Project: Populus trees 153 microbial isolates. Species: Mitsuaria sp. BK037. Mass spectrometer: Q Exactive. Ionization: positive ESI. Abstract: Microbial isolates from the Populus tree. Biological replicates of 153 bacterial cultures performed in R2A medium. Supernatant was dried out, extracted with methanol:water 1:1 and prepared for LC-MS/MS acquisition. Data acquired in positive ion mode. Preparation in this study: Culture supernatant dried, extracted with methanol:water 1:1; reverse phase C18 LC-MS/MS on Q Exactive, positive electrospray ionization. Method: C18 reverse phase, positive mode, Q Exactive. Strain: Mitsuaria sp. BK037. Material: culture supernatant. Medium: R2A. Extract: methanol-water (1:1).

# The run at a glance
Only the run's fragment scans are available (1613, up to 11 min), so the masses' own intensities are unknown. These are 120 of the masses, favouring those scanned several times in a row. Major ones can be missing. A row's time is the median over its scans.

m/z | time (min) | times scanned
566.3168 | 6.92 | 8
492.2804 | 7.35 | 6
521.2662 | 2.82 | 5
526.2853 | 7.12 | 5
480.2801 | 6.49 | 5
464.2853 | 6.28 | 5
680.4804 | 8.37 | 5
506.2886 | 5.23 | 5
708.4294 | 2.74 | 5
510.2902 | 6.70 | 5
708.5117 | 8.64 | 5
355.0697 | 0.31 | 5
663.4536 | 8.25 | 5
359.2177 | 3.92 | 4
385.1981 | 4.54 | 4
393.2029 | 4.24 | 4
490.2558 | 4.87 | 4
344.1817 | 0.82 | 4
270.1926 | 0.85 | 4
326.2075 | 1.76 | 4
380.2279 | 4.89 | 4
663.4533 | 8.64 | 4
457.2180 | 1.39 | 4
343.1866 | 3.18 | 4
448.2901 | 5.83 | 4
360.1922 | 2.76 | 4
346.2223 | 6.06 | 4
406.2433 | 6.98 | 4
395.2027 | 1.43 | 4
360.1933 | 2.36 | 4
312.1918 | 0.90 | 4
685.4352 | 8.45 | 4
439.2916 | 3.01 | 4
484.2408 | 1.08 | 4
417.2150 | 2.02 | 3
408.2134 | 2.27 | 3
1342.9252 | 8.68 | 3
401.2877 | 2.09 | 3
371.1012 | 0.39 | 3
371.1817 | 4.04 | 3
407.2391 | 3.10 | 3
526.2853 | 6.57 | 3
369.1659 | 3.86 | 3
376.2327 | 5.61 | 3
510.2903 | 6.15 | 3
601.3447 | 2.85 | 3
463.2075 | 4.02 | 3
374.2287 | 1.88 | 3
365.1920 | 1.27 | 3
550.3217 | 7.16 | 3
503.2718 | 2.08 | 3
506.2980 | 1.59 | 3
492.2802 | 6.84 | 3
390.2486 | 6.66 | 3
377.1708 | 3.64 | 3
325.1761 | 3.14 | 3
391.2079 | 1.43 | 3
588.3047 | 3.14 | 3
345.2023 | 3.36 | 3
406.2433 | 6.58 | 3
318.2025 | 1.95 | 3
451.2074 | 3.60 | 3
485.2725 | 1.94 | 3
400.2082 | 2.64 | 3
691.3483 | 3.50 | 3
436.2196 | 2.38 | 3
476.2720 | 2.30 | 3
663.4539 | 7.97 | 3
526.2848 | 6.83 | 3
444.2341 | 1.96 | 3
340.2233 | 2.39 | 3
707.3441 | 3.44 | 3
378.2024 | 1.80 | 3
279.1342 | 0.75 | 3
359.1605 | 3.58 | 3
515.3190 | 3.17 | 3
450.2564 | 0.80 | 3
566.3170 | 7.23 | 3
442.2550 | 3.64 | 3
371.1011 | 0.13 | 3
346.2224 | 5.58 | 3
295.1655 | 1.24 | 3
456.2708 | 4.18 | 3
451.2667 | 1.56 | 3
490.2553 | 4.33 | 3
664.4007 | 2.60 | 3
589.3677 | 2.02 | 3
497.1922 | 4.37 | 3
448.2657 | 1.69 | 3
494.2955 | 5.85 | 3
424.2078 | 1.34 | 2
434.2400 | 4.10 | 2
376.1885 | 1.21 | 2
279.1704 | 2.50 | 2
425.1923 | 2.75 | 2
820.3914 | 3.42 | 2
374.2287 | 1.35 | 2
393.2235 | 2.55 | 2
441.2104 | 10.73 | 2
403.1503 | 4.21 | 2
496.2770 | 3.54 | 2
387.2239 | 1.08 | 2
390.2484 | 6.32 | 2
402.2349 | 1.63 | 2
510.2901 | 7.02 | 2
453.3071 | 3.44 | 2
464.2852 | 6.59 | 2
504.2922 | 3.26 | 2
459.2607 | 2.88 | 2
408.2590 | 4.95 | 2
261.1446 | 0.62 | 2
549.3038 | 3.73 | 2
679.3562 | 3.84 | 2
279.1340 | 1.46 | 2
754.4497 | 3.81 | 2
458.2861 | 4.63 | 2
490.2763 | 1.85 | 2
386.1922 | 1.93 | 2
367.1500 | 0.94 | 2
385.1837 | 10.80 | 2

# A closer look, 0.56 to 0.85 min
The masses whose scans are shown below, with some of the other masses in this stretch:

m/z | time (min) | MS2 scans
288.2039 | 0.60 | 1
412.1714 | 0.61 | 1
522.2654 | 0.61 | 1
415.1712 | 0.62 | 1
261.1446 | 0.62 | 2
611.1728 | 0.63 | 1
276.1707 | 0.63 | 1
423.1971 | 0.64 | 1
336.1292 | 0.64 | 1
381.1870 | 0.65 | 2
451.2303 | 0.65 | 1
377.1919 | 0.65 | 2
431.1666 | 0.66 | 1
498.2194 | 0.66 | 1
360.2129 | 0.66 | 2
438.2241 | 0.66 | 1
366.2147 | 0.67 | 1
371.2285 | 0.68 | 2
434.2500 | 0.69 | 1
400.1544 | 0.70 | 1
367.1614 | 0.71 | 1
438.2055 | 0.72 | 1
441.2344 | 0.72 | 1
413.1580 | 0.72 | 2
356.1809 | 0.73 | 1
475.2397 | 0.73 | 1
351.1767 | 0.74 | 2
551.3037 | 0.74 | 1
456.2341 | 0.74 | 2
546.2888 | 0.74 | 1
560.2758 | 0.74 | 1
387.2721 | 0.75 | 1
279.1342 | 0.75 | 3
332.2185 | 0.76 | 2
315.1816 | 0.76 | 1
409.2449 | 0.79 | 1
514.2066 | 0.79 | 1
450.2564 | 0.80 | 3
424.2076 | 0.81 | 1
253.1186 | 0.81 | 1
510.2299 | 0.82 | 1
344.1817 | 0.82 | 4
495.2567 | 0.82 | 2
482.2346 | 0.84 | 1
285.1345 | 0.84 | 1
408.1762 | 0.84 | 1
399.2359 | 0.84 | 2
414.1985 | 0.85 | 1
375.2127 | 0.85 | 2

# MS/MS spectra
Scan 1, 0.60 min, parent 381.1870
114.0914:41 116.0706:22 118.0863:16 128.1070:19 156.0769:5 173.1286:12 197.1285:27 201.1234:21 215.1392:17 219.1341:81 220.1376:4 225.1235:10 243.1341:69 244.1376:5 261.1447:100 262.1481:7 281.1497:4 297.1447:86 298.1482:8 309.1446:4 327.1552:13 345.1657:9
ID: Tentative composition C15H29N2O9+. Estimated probability 0.79.
Annotated peaks: 114.0914: C6H12NO+; 116.0706: C5H10NO2+; 118.0863: C5H12NO2+; 128.1070: C7H14NO+; 173.1286: C8H17N2O2+; 197.1285: C10H17N2O2+ (C5H12O7 lost); 201.1234: C9H17N2O3+ (C6H12O6 lost); 215.1392: C10H19N2O3+ (C5H10O6 lost); 219.1341: C9H19N2O4+ (C6H10O5 lost); 243.1341: C11H19N2O4+ (C4H10O5 lost); 261.1447: C11H21N2O5+ (C4H8O4 lost); 297.1447: C14H21N2O5+; 327.1552: C15H23N2O6+ (3 H2O lost); 345.1657: C15H25N2O7+ (2 H2O lost)

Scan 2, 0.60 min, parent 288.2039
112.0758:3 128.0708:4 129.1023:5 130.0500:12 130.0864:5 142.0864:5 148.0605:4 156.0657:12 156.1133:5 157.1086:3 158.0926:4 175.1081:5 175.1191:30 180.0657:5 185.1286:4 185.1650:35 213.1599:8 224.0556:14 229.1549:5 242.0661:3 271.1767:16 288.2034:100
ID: Tentative composition C12H26N5O3+. Estimated probability 0.80.
Annotated peaks: 112.0758: C6H10NO+ (C6H16N4O2 lost); 128.0708: C6H10NO2+ (C6H16N4O lost); 130.0500: C5H8NO3+ (C7H18N4 lost); 130.0864: C6H12NO2+ (C6H14N4O lost); 142.0864: C7H12NO2+ (C5H14N4O lost); 156.0657: C7H10NO3+ (C5H16N4 lost); 156.1133: C7H14N3O+ (C5H12N2O2 lost); 157.1086: C6H13N4O+ (C6H13NO2 lost); 158.0926: C6H12N3O2+ (C6H14N2O lost); 175.1081: C7H15N2O3+ (C5H11N3 lost); 175.1191: C6H15N4O2+ (C6H11NO lost); 185.1286: C9H17N2O2+ (C3H9N3O lost); 185.1650: C10H21N2O+ (C2H5N3O2 lost); 213.1599: C11H21N2O2+ (CH5N3O lost); 229.1549: C11H21N2O3+ (CH5N3 lost); 271.1767: C12H23N4O3+ (NH3 lost); 288.2034: C12H26N5O3+ precursor

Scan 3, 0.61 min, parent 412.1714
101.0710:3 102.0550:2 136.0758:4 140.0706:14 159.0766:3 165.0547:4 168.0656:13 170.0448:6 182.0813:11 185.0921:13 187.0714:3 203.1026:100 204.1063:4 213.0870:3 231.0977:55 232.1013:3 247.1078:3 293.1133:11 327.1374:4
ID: [M+H]+ of C18H25N3O8; a weak lead is Thr-Glu-Tyr, CC(O)C(N)C(=O)NC(CCC(=O)O)C(=O)NC(Cc1ccc(O)cc1)C(=O)O or something close to it. Estimated probability 0.52.
Annotated peaks: 136.0758: C8H10NO+; 140.0706: C7H10NO2+; 168.0656: C8H10NO3+; 170.0448: C7H8NO4+; 182.0813: C9H12NO3+; 185.0921: C8H13N2O3+; 203.1026: C8H15N2O4+; 231.0977: C9H15N2O5+ (C9H11NO3 lost); 293.1133: C14H17N2O5+ (C4H9NO3 lost)
Candidates for C18H25N3O8 [M+H]+, with the chance of each: Thr-Glu-Tyr, CC(O)C(N)C(=O)NC(CCC(=O)O)C(=O)NC(Cc1ccc(O)cc1)C(=O)O: 0.25; none of these: 0.75

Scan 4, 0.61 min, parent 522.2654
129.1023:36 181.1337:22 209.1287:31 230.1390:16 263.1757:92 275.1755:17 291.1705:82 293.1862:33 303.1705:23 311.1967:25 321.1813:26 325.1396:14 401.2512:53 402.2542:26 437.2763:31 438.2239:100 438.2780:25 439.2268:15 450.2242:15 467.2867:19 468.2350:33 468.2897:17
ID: Precursor loses 3 H2O to 468.2350. Formula: undetermined. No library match.

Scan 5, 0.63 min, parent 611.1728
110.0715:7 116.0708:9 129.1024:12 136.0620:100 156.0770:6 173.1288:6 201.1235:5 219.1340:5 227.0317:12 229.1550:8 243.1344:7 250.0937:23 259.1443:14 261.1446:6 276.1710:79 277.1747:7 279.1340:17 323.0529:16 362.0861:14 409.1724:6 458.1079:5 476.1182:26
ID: [M+H]+ of C21H27N10O10P; a weak lead is COCC1OC(n2cnc3c(N)ncnc32)C(OP(=O)(O)OCC2OC(n3cnc4c(N)ncnc43)C(O)C2O)C1O or something close to it. Estimated probability 0.52. Class: Purine nucleotides.
Annotated peaks: 110.0715: C5H8N3+; 116.0708: C5H10NO2+; 136.0620: C5H6N5+; 156.0770: C6H10N3O2+; 173.1288: C8H17N2O2+; 219.1340: C9H19N2O4+; 229.1550: C11H21N2O3+; 243.1344: C11H19N2O4+; 250.0937: C10H12N5O3+

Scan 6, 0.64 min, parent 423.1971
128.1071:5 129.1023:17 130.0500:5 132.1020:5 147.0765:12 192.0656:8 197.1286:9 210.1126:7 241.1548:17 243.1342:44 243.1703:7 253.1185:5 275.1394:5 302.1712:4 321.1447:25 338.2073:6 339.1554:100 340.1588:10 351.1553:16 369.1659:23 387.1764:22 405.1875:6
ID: C17H31N2O10+; most likely C17H30N2O10 as [M+H]+. No structure assigned. Estimated probability 0.72.
Annotated peaks: 128.1071: C7H14NO+; 130.0500: C5H8NO3+; 132.1020: C6H14NO2+; 147.0765: C5H11N2O3+; 192.0656: C10H10NO3+; 197.1286: C10H17N2O2+; 210.1126: C11H16NO3+; 241.1548: C12H21N2O3+ (C5H10O7 lost); 243.1342: C11H19N2O4+ (C6H12O6 lost); 243.1703: C12H23N2O3+ (C5H8O7 lost); 275.1394: C15H19N2O3+; 321.1447: C16H21N2O5+; 339.1554: C16H23N2O6+; 351.1553: C17H23N2O6+; 369.1659: C17H25N2O7+ (3 H2O lost); 387.1764: C17H27N2O8+ (2 H2O lost); 405.1875: C17H29N2O9+ (H2O lost)

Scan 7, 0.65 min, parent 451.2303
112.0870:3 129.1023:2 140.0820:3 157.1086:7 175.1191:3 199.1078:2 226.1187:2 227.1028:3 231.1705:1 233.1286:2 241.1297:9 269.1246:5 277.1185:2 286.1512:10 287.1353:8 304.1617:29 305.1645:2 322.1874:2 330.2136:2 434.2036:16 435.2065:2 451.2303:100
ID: [M+H]+ of C20H30N6O6; a weak lead is Arg-Glu-Phe, NC(N)=NCCCC(N)C(=O)NC(CCC(=O)O)C(=O)NC(Cc1ccccc1)C(=O)O or something close to it. Estimated probability 0.52.
Annotated peaks: 112.0870: C5H10N3+; 140.0820: C6H10N3O+; 157.1086: C6H13N4O+; 175.1191: C6H15N4O2+; 199.1078: C9H15N2O3+; 226.1187: C10H16N3O3+; 227.1028: C10H15N2O4+; 231.1705: C11H23N2O3+; 233.1286: C13H17N2O2+; 241.1297: C10H17N4O3+; 269.1246: C11H17N4O4+ (C9H14N2O2 lost); 277.1185: C14H17N2O4+ (C6H14N4O2 lost); 286.1512: C11H20N5O4+ (C9H11NO2 lost); 287.1353: C11H19N4O5+ (C9H12N2O lost); 304.1617: C11H22N5O5+ (C9H9NO lost); 322.1874: C15H24N5O3+ (C5H7NO3 lost); 330.2136: C14H28N5O4+ (C6H3NO2 lost); 434.2036: C20H28N5O6+ (NH3 lost); 451.2303: C20H31N6O6+ precursor
Candidates for C20H30N6O6 [M+H]+, with the chance of each: Arg-Glu-Phe, NC(N)=NCCCC(N)C(=O)NC(CCC(=O)O)C(=O)NC(Cc1ccccc1)C(=O)O: 0.22; none of these: 0.78

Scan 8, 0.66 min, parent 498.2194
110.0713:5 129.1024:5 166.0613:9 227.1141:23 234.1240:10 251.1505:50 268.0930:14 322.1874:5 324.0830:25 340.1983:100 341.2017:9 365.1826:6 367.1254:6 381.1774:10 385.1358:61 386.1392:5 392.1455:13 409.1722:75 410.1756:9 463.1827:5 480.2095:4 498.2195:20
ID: C21H32N5O9+; most likely C21H31N5O9 as [M+H]+. No structure assigned. Estimated probability 0.72.
Annotated peaks: 110.0713: C5H8N3+; 166.0613: C7H8N3O2+; 227.1141: C9H15N4O3+; 234.1240: C12H16N3O2+; 251.1505: C12H19N4O2+; 268.0930: C11H14N3O5+; 322.1874: C15H24N5O3+ (C6H8O6 lost); 324.0830: C13H14N3O7+ (C8H18N2O2 lost); 340.1983: C15H26N5O4+ (C6H6O5 lost); 365.1826: C17H25N4O5+ (C4H7NO4 lost); 367.1254: C15H19N4O7+ (C6H13NO2 lost); 381.1774: C17H25N4O6+ (C4H7NO3 lost); 385.1358: C15H21N4O8+ (C6H11NO lost); 392.1455: C18H22N3O7+ (C3H10N2O2 lost); 409.1722: C18H25N4O7+ (C3H7NO2 lost); 463.1827: C21H27N4O8+ (H2O + NH3 lost); 480.2095: C21H30N5O8+ (H2O lost); 498.2195: C21H32N5O9+ precursor

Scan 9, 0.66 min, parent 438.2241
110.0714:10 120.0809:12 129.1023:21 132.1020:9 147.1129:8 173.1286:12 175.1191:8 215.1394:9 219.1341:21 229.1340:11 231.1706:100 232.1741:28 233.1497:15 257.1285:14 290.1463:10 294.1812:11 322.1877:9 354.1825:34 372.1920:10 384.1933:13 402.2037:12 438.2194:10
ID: Tentative composition C21H32N3O7+. Estimated probability 0.57.
Annotated peaks: 110.0714: C5H8N3+; 132.1020: C6H14NO2+; 147.1129: C6H15N2O2+; 173.1286: C8H17N2O2+; 215.1394: C10H19N2O3+; 219.1341: C9H19N2O4+; 229.1340: C14H17N2O+; 231.1706: C11H23N2O3+; 233.1497: C10H21N2O4+; 257.1285: C15H17N2O2+ (C6H15NO5 lost); 294.1812: C15H24N3O3+ (C6H8O4 lost); 354.1825: C20H24N3O3+; 372.1920: C20H26N3O4+; 384.1933: C21H26N3O4+ (3 H2O lost); 402.2037: C21H28N3O5+ (2 H2O lost); 438.2194: C21H32N3O7+ precursor

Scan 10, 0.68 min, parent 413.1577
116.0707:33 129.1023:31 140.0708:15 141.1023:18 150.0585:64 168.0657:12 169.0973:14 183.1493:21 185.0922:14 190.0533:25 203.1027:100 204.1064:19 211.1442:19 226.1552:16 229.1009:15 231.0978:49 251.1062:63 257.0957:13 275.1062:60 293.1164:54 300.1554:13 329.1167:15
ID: Small ions: 169.0973 C8H13N2O2+, 168.0657 C8H10NO3+, 141.1023 C7H13N2O+, 140.0708 C7H10NO2+, 116.0707 C5H10NO2+. Formula: undetermined. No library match.

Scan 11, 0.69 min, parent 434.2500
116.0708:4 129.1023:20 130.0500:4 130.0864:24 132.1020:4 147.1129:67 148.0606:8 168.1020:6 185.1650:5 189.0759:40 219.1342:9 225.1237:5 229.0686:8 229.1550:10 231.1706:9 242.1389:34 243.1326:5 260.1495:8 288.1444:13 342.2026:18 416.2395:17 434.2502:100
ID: C19H36N3O8+; most likely C19H35N3O8 as [M+H]+. No structure assigned. Estimated probability 0.86.
Annotated peaks: 116.0708: C5H10NO2+; 130.0500: C5H8NO3+; 130.0864: C6H12NO2+; 132.1020: C6H14NO2+; 147.1129: C6H15N2O2+; 148.0606: C5H10NO4+; 168.1020: C9H14NO2+; 185.1650: C10H21N2O+; 189.0759: C8H13O5+; 219.1342: C9H19N2O4+; 225.1237: C11H17N2O3+; 229.0686: C8H11N3O5+•; 229.1550: C11H21N2O3+; 231.1706: C11H23N2O3+; 242.1389: C12H20NO4+ (C7H16N2O4 lost); 260.1495: C12H22NO5+ (C7H14N2O3 lost); 288.1444: C13H22NO6+ (C6H14N2O2 lost); 342.2026: C16H28N3O5+ (C3H8O3 lost); 416.2395: C19H34N3O7+ (H2O lost); 434.2502: C19H36N3O8+ precursor

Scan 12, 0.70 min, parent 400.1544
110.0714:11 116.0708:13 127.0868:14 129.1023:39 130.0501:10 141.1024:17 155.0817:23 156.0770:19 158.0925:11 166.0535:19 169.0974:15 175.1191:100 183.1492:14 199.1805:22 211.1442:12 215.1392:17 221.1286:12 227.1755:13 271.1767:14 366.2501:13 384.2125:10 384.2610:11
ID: C17H26N3O6S+; most likely C17H25N3O6S as [M+H]+. No structure assigned. This scan alone may not settle the call. Estimated probability 0.90.
Annotated peaks: 110.0714: C5H8N3+; 116.0708: C5H10NO2+; 127.0868: C6H11N2O+; 130.0501: C5H8NO3+; 141.1024: C7H13N2O+; 155.0817: C7H11N2O2+; 156.0770: C6H10N3O2+; 158.0925: C6H12N3O2+; 166.0535: C5H12NO3S+; 169.0974: C8H13N2O2+; 183.1492: C10H19N2O+; 199.1805: C11H23N2O+; 211.1442: C11H19N2O2+ (C6H7NO4S lost); 215.1392: C10H19N2O3+ (C7H7NO3S lost); 221.1286: C12H17N2O2+ (C5H9NO4S lost); 227.1755: C12H23N2O2+ (C5H3NO4S lost)
Candidates for C17H25N3O6S [M+H]+, with the chance of each: CS(=O)CCC(NC(=O)C(Cc1ccccc1)NC(=O)C(N)CO)C(=O)O (in silico): 0.13; none of these: 0.87

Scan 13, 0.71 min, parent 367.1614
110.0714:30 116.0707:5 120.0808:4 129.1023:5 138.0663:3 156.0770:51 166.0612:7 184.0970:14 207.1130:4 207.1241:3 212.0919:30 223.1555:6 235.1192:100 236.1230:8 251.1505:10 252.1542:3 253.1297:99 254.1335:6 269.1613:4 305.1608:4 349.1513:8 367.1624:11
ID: C16H23N4O6+; most likely C16H22N4O6 as [M+H]+. No structure assigned. Estimated probability 0.88.
Annotated peaks: 110.0714: C5H8N3+; 116.0707: C5H10NO2+; 156.0770: C6H10N3O2+; 166.0612: C7H8N3O2+; 184.0970: C9H14NO3+ (C7H9N3O3 lost); 212.0919: C10H14NO4+ (C6H9N3O2 lost); 223.1555: C11H19N4O+ (C5H4O5 lost); 235.1192: C11H15N4O2+ (C5H8O4 lost); 251.1505: C12H19N4O2+ (C4H4O4 lost); 253.1297: C11H17N4O3+ (C5H6O3 lost); 349.1513: C16H21N4O5+ (H2O lost); 367.1624: C16H23N4O6+ precursor

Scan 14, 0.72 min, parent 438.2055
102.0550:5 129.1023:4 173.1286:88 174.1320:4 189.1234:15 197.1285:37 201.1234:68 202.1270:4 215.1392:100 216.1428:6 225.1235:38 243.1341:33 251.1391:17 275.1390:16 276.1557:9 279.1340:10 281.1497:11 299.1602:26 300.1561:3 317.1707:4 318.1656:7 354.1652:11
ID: Formula candidates: C21H32N3O5S+, score 0.52. The first would be C21H31N3O5S as [M+H]+. If C21H32N3O5S+: assigned ions: 354.1652 C20H24N3OS+, 299.1602 C14H23N2O5+, 281.1497 C14H21N2O4+, 279.1340 C14H19N2O4+, 276.1557 C11H22N3O5+, 275.1390 C15H19N2O3+, 251.1391 C13H19N2O3+, 243.1341 C11H19N2O4+, 225.1235 C11H17N2O3+, 215.1392 C10H19N2O3+, 201.1234 C9H17N2O3+, 197.1285 C10H17N2O2+, 189.1234 C8H17N2O3+, 173.1286 C8H17N2O2+, 102.0550 C4H8NO2+. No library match.

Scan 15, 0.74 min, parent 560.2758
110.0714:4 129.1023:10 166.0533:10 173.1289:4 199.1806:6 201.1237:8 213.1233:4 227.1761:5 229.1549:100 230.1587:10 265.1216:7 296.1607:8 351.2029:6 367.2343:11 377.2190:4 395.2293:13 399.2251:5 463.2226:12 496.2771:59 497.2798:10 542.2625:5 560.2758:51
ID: C24H42N5O8S+; most likely C24H41N5O8S as [M+H]+. No structure assigned. Estimated probability 0.95. Class: Polypeptides.
Annotated peaks: 110.0714: C5H8N3+; 166.0533: C5H12NO3S+; 199.1806: C11H23N2O+; 201.1237: C9H17N2O3+; 213.1233: C10H17N2O3+; 227.1761: C12H23N2O2+; 229.1549: C11H21N2O3+; 296.1607: C14H22N3O4+; 395.2293: C19H31N4O5+ (C5H11NO3S lost); 399.2251: C18H31N4O6+ (C6H11NO2S lost); 463.2226: C19H35N4O7S+ (C5H7NO lost); 496.2771: C23H38N5O7+ (CH4OS lost); 560.2758: C24H42N5O8S+ precursor
Candidates for C24H41N5O8S [M+H]+, with the chance of each: CC(C)C(NC(=O)C(NC(=O)C1CCCN1C(=O)C1CCCN1)C(C)O)C(=O)NC(CCS(C)=O)C(=O)O (in silico): 0.15; none of these: 0.85

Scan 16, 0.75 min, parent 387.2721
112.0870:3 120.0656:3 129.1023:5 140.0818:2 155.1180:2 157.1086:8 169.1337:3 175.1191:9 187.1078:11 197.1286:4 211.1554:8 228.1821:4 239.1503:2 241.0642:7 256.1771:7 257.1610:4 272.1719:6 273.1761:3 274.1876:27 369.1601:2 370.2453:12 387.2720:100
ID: C17H35N6O4+; most likely C17H34N6O4 as [M+H]+. No structure assigned. Estimated probability 0.95. Class: Polypeptides.
Annotated peaks: 112.0870: C5H10N3+; 140.0818: C6H10N3O+; 155.1180: C8H15N2O+; 157.1086: C6H13N4O+; 169.1337: C9H17N2O+; 175.1191: C6H15N4O2+; 187.1078: C8H15N2O3+; 197.1286: C10H17N2O2+ (C7H18N4O2 lost); 211.1554: C10H19N4O+ (C7H16N2O3 lost); 228.1821: C10H22N5O+ (C7H13NO3 lost); 239.1503: C11H19N4O2+ (C6H16N2O2 lost); 256.1771: C11H22N5O2+ (C6H13NO2 lost); 257.1610: C11H21N4O3+ (C6H14N2O lost); 272.1719: C11H22N5O3+ (C6H13NO lost); 274.1876: C11H24N5O3+ (C6H11NO lost); 370.2453: C17H32N5O4+ (NH3 lost); 387.2720: C17H35N6O4+ precursor

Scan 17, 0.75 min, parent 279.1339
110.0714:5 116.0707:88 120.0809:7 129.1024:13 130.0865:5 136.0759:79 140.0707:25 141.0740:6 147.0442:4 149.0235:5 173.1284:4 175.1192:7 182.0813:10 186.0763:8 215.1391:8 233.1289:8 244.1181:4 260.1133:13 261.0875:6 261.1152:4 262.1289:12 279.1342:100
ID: C14H19N2O4+; most likely C14H18N2O4 as [M+H]+. No structure assigned. Estimated probability 0.96. Class: Carboxylic acids and derivatives.
Annotated peaks: 116.0707: C5H10NO2+ (C9H9NO2 lost); 130.0865: C6H12NO2+ (C8H7NO2 lost); 136.0759: C8H10NO+ (C6H9NO3 lost); 140.0707: C7H10NO2+ (C7H9NO2 lost); 147.0442: C9H7O2+ (C5H12N2O2 lost); 149.0235: C8H5O3+ (C6H14N2O lost); 182.0813: C9H12NO3+ (C5H7NO lost); 186.0763: C8H12NO4+ (C6H7N lost); 233.1289: C13H17N2O2+ (CH2O2 lost); 279.1342: C14H19N2O4+ precursor
Candidates for C14H18N2O4 [M+H]+, with the chance of each: tyrosyl-proline, NC(Cc1ccc(O)cc1)C(=O)N1CCCC1C(=O)O: 0.11; none of these: 0.89

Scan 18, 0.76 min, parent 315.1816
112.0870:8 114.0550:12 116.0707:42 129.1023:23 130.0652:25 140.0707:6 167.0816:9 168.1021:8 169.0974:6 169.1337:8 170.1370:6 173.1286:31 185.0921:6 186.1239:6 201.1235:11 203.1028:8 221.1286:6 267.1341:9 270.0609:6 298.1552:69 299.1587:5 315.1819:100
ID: Tentative composition C17H23N4O2+. Estimated probability 0.57.
Annotated peaks: 112.0870: C5H10N3+; 114.0550: C5H8NO2+; 116.0707: C5H10NO2+ (C12H13N3 lost); 130.0652: C9H8N+ (C8H15N3O2 lost); 140.0707: C7H10NO2+ (C10H13N3 lost); 167.0816: C8H11N2O2+ (C9H12N2 lost); 168.1021: C9H14NO2+ (C8H9N3 lost); 169.0974: C8H13N2O2+ (C9H10N2 lost); 169.1337: C9H17N2O+ (C8H6N2O lost); 173.1286: C8H17N2O2+ (C9H6N2 lost); 186.1239: C8H16N3O2+ (C9H7N lost); 221.1286: C12H17N2O2+ (C5H6N2 lost); 298.1552: C17H20N3O2+ (NH3 lost); 315.1819: C17H23N4O2+ precursor

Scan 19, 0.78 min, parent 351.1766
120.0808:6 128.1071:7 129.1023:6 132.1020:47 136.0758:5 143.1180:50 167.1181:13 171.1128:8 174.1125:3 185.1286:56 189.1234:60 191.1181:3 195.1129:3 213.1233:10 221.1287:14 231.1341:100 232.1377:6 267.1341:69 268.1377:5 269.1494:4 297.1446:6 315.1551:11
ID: C14H27N2O8+; most likely C14H26N2O8 as [M+H]+. No structure assigned. Estimated probability 0.96.
Annotated peaks: 128.1071: C7H14NO+; 132.1020: C6H14NO2+; 136.0758: C8H10NO+; 143.1180: C7H15N2O+; 167.1181: C9H15N2O+ (C5H12O7 lost); 171.1128: C8H15N2O2+ (C6H12O6 lost); 185.1286: C9H17N2O2+ (C5H10O6 lost); 189.1234: C8H17N2O3+ (C6H10O5 lost); 213.1233: C10H17N2O3+ (C4H10O5 lost); 221.1287: C12H17N2O2+; 231.1341: C10H19N2O4+ (C4H8O4 lost); 267.1341: C13H19N2O4+; 297.1446: C14H21N2O5+ (3 H2O lost); 315.1551: C14H23N2O6+ (2 H2O lost)

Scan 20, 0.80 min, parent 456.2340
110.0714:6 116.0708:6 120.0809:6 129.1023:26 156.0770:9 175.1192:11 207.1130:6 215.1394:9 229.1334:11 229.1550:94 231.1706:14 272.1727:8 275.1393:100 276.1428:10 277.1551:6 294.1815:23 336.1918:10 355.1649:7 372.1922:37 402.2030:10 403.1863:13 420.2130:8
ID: C21H34N3O8+; most likely C21H33N3O8 as [M+H]+. No structure assigned. Estimated probability 0.97. Class: Carboxylic acids and derivatives.
Annotated peaks: 110.0714: C5H8N3+; 116.0708: C5H10NO2+; 156.0770: C6H10N3O2+; 207.1130: C11H15N2O2+; 215.1394: C10H19N2O3+; 229.1334: C14H17N2O+; 229.1550: C11H21N2O3+; 231.1706: C11H23N2O3+; 275.1393: C15H19N2O3+ (C6H15NO5 lost); 277.1551: C15H21N2O3+ (C6H13NO5 lost); 294.1815: C15H24N3O3+ (C6H10O5 lost); 336.1918: C17H26N3O4+ (C4H8O4 lost); 355.1649: C20H23N2O4+; 372.1922: C20H26N3O4+; 402.2030: C21H28N3O5+ (3 H2O lost); 403.1863: C21H27N2O6+ (2 H2O + NH3 lost); 420.2130: C21H30N3O6+ (2 H2O lost)

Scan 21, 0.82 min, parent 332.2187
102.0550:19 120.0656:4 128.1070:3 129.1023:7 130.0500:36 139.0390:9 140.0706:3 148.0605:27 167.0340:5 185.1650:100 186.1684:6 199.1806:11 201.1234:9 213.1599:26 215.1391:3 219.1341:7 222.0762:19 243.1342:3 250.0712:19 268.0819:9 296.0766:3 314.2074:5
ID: C15H30N3O5+; most likely C15H29N3O5 as [M+H]+. No structure assigned. Estimated probability 0.98.
Annotated peaks: 102.0550: C4H8NO2+; 130.0500: C5H8NO3+; 139.0390: C7H7O3+; 148.0605: C5H10NO4+ (C10H20N2O lost); 167.0340: C8H7O4+; 185.1650: C10H21N2O+ (C5H9NO4 lost); 199.1806: C11H23N2O+ (C4H7NO4 lost); 201.1234: C9H17N2O3+ (C6H13NO2 lost); 213.1599: C11H21N2O2+ (C4H9NO3 lost); 219.1341: C9H19N2O4+ (C6H11NO lost); 314.2074: C15H28N3O4+ (H2O lost)

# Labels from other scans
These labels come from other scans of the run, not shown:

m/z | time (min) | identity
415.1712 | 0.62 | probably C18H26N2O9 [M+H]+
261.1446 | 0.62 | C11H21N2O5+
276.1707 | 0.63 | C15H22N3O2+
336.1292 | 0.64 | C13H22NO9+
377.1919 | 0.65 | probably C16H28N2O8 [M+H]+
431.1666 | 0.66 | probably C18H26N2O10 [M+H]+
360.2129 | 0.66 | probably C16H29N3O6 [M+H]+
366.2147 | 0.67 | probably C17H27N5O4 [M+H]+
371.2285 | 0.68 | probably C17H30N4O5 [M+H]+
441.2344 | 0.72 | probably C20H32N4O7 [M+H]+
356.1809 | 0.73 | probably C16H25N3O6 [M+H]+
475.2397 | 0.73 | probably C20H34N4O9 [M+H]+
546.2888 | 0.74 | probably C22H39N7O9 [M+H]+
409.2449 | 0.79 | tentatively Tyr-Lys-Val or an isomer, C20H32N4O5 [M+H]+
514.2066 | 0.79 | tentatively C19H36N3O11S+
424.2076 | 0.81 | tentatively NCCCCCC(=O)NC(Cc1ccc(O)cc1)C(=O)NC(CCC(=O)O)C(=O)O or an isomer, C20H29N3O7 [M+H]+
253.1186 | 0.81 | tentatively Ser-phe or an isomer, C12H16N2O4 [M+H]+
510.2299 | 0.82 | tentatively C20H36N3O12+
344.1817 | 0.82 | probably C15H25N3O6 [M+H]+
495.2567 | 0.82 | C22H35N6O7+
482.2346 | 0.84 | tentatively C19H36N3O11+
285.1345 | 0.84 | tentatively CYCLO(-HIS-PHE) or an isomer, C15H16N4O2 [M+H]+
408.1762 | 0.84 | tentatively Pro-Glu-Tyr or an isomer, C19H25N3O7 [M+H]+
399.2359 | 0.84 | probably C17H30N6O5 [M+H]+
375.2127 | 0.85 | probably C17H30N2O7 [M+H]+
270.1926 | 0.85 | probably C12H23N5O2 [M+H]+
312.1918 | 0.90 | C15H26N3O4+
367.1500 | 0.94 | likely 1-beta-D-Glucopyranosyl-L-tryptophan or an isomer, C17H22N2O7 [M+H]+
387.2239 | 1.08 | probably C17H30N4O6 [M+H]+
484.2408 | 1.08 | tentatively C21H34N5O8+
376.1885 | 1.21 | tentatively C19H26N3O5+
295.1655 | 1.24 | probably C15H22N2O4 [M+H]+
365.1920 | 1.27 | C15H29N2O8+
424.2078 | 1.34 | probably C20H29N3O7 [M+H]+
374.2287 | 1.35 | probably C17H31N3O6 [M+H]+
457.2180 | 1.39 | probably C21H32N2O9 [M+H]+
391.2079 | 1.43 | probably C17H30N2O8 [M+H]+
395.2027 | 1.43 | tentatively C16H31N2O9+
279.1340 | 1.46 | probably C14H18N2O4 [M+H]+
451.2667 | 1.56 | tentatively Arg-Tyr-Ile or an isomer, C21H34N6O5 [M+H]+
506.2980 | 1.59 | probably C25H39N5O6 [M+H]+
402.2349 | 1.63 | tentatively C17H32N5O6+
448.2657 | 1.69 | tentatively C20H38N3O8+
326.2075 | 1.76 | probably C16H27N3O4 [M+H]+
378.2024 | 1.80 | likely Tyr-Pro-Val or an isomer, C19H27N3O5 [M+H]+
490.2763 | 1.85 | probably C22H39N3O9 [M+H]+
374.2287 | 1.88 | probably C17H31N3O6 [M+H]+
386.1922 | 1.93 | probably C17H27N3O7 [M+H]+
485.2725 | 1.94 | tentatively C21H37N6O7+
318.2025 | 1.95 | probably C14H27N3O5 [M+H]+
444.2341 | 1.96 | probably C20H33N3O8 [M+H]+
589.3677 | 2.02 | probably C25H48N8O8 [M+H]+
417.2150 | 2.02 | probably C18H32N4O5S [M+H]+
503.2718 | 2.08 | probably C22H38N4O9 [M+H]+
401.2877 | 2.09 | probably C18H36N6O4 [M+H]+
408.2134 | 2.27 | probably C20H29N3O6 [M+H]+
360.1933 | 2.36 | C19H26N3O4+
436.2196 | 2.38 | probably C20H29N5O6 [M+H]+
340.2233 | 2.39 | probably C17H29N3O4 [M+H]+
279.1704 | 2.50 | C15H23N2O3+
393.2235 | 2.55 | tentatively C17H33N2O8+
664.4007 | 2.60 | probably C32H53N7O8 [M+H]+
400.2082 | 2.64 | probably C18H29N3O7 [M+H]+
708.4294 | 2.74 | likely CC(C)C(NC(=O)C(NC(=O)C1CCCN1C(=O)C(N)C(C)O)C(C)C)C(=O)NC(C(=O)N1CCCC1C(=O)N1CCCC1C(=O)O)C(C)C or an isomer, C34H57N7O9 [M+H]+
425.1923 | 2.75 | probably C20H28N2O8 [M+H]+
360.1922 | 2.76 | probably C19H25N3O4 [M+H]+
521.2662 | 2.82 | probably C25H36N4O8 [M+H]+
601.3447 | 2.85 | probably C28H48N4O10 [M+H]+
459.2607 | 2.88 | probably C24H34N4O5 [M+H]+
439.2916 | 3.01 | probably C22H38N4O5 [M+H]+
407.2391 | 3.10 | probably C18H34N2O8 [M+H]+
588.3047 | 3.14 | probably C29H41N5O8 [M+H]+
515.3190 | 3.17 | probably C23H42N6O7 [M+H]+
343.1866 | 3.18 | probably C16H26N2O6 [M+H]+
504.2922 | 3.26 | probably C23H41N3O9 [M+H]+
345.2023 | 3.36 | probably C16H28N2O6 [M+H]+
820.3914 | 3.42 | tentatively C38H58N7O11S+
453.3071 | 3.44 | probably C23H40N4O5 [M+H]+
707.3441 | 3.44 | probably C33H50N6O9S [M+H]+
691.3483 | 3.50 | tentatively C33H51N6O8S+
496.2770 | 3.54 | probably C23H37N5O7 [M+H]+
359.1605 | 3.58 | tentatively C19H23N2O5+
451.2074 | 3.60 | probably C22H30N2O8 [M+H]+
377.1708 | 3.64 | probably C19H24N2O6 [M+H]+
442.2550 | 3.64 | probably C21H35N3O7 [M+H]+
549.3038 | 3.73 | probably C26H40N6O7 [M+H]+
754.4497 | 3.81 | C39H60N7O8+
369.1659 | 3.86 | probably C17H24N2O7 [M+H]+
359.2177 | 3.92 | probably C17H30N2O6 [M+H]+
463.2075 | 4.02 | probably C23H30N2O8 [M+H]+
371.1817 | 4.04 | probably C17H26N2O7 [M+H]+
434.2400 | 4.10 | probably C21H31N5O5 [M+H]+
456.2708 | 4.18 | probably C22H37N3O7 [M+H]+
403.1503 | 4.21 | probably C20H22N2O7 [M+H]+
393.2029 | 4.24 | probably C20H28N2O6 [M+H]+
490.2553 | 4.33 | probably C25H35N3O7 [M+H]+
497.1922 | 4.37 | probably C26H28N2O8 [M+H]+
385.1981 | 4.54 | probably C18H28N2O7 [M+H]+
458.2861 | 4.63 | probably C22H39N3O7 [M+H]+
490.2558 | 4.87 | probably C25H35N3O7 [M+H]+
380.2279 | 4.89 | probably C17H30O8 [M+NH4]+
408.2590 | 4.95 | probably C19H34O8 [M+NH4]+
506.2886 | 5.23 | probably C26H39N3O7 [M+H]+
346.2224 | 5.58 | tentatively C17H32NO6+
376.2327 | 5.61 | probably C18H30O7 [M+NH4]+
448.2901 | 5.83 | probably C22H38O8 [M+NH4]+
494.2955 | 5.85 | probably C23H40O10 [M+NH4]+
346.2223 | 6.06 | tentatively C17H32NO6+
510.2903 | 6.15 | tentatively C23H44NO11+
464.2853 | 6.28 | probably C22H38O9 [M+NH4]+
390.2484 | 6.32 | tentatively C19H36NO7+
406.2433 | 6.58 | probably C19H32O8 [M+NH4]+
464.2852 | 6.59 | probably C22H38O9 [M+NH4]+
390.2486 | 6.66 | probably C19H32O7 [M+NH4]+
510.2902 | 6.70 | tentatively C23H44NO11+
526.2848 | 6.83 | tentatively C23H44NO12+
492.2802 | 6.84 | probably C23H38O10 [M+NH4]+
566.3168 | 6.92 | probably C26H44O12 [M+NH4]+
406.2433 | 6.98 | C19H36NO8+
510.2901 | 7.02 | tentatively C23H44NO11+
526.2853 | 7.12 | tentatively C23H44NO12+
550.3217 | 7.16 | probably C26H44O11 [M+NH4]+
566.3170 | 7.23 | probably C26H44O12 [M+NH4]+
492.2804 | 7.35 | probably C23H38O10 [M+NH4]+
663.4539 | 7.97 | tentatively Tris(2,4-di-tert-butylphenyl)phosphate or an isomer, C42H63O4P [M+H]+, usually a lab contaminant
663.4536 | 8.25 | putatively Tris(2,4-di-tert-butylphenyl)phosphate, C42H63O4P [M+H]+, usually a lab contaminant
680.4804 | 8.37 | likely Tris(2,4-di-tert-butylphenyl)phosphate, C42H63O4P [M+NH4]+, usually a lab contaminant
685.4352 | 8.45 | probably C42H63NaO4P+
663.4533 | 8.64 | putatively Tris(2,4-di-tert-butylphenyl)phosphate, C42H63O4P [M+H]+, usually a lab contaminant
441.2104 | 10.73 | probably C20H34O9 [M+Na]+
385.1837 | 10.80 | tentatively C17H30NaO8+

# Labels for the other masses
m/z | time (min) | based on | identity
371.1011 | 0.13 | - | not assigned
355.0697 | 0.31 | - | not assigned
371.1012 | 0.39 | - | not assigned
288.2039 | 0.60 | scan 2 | tentatively C12H26N5O3+
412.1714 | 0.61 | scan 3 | tentatively Thr-Glu-Tyr or an isomer, C18H25N3O8 [M+H]+
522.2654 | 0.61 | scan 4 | not assigned
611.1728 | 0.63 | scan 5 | tentatively COCC1OC(n2cnc3c(N)ncnc32)C(OP(=O)(O)OCC2OC(n3cnc4c(N)ncnc43)C(O)C2O)C1O or an isomer, C21H27N10O10P [M+H]+
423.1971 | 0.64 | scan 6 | probably C17H30N2O10 [M+H]+
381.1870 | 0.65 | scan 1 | tentatively C15H29N2O9+
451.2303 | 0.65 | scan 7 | tentatively Arg-Glu-Phe or an isomer, C20H30N6O6 [M+H]+
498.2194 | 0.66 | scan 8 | probably C21H31N5O9 [M+H]+
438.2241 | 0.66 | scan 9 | tentatively C21H32N3O7+
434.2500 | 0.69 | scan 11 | probably C19H35N3O8 [M+H]+
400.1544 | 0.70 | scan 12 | probably C17H25N3O6S [M+H]+
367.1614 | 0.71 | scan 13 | probably C16H22N4O6 [M+H]+
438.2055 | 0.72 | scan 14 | not assigned
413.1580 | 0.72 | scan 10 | not assigned
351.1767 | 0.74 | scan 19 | probably C14H26N2O8 [M+H]+
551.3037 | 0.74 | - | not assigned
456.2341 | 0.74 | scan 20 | probably C21H33N3O8 [M+H]+
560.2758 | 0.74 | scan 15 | probably C24H41N5O8S [M+H]+
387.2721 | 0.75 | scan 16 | probably C17H34N6O4 [M+H]+
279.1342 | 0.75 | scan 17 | probably C14H18N2O4 [M+H]+
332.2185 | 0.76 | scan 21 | probably C15H29N3O5 [M+H]+
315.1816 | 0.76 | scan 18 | tentatively C17H23N4O2+
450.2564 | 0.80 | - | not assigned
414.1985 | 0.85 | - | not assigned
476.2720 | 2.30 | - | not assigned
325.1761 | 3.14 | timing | probably [M+H-H2O]+ of the molecule that gives 343.1866 (C16H26N2O6)
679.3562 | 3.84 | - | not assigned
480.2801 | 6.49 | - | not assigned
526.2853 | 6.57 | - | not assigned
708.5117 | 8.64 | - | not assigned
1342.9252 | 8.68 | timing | probably [2M+NH4]+ of the molecule that gives 663.4533 (putatively Tris(2,4-di-tert-butylphenyl)phosphate), usually a lab contaminant

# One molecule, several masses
- At 3.18 min, 2 masses probably come from one molecule, C16H26N2O6: 343.1866 [M+H]+ and 325.1761 [M+H-H2O]+.
- At 8.64 min, 2 masses probably come from one molecule, putatively Tris(2,4-di-tert-butylphenyl)phosphate (C42H63O4P), usually a lab contaminant: 663.4533 [M+H]+ and 1342.9252 [2M+NH4]+.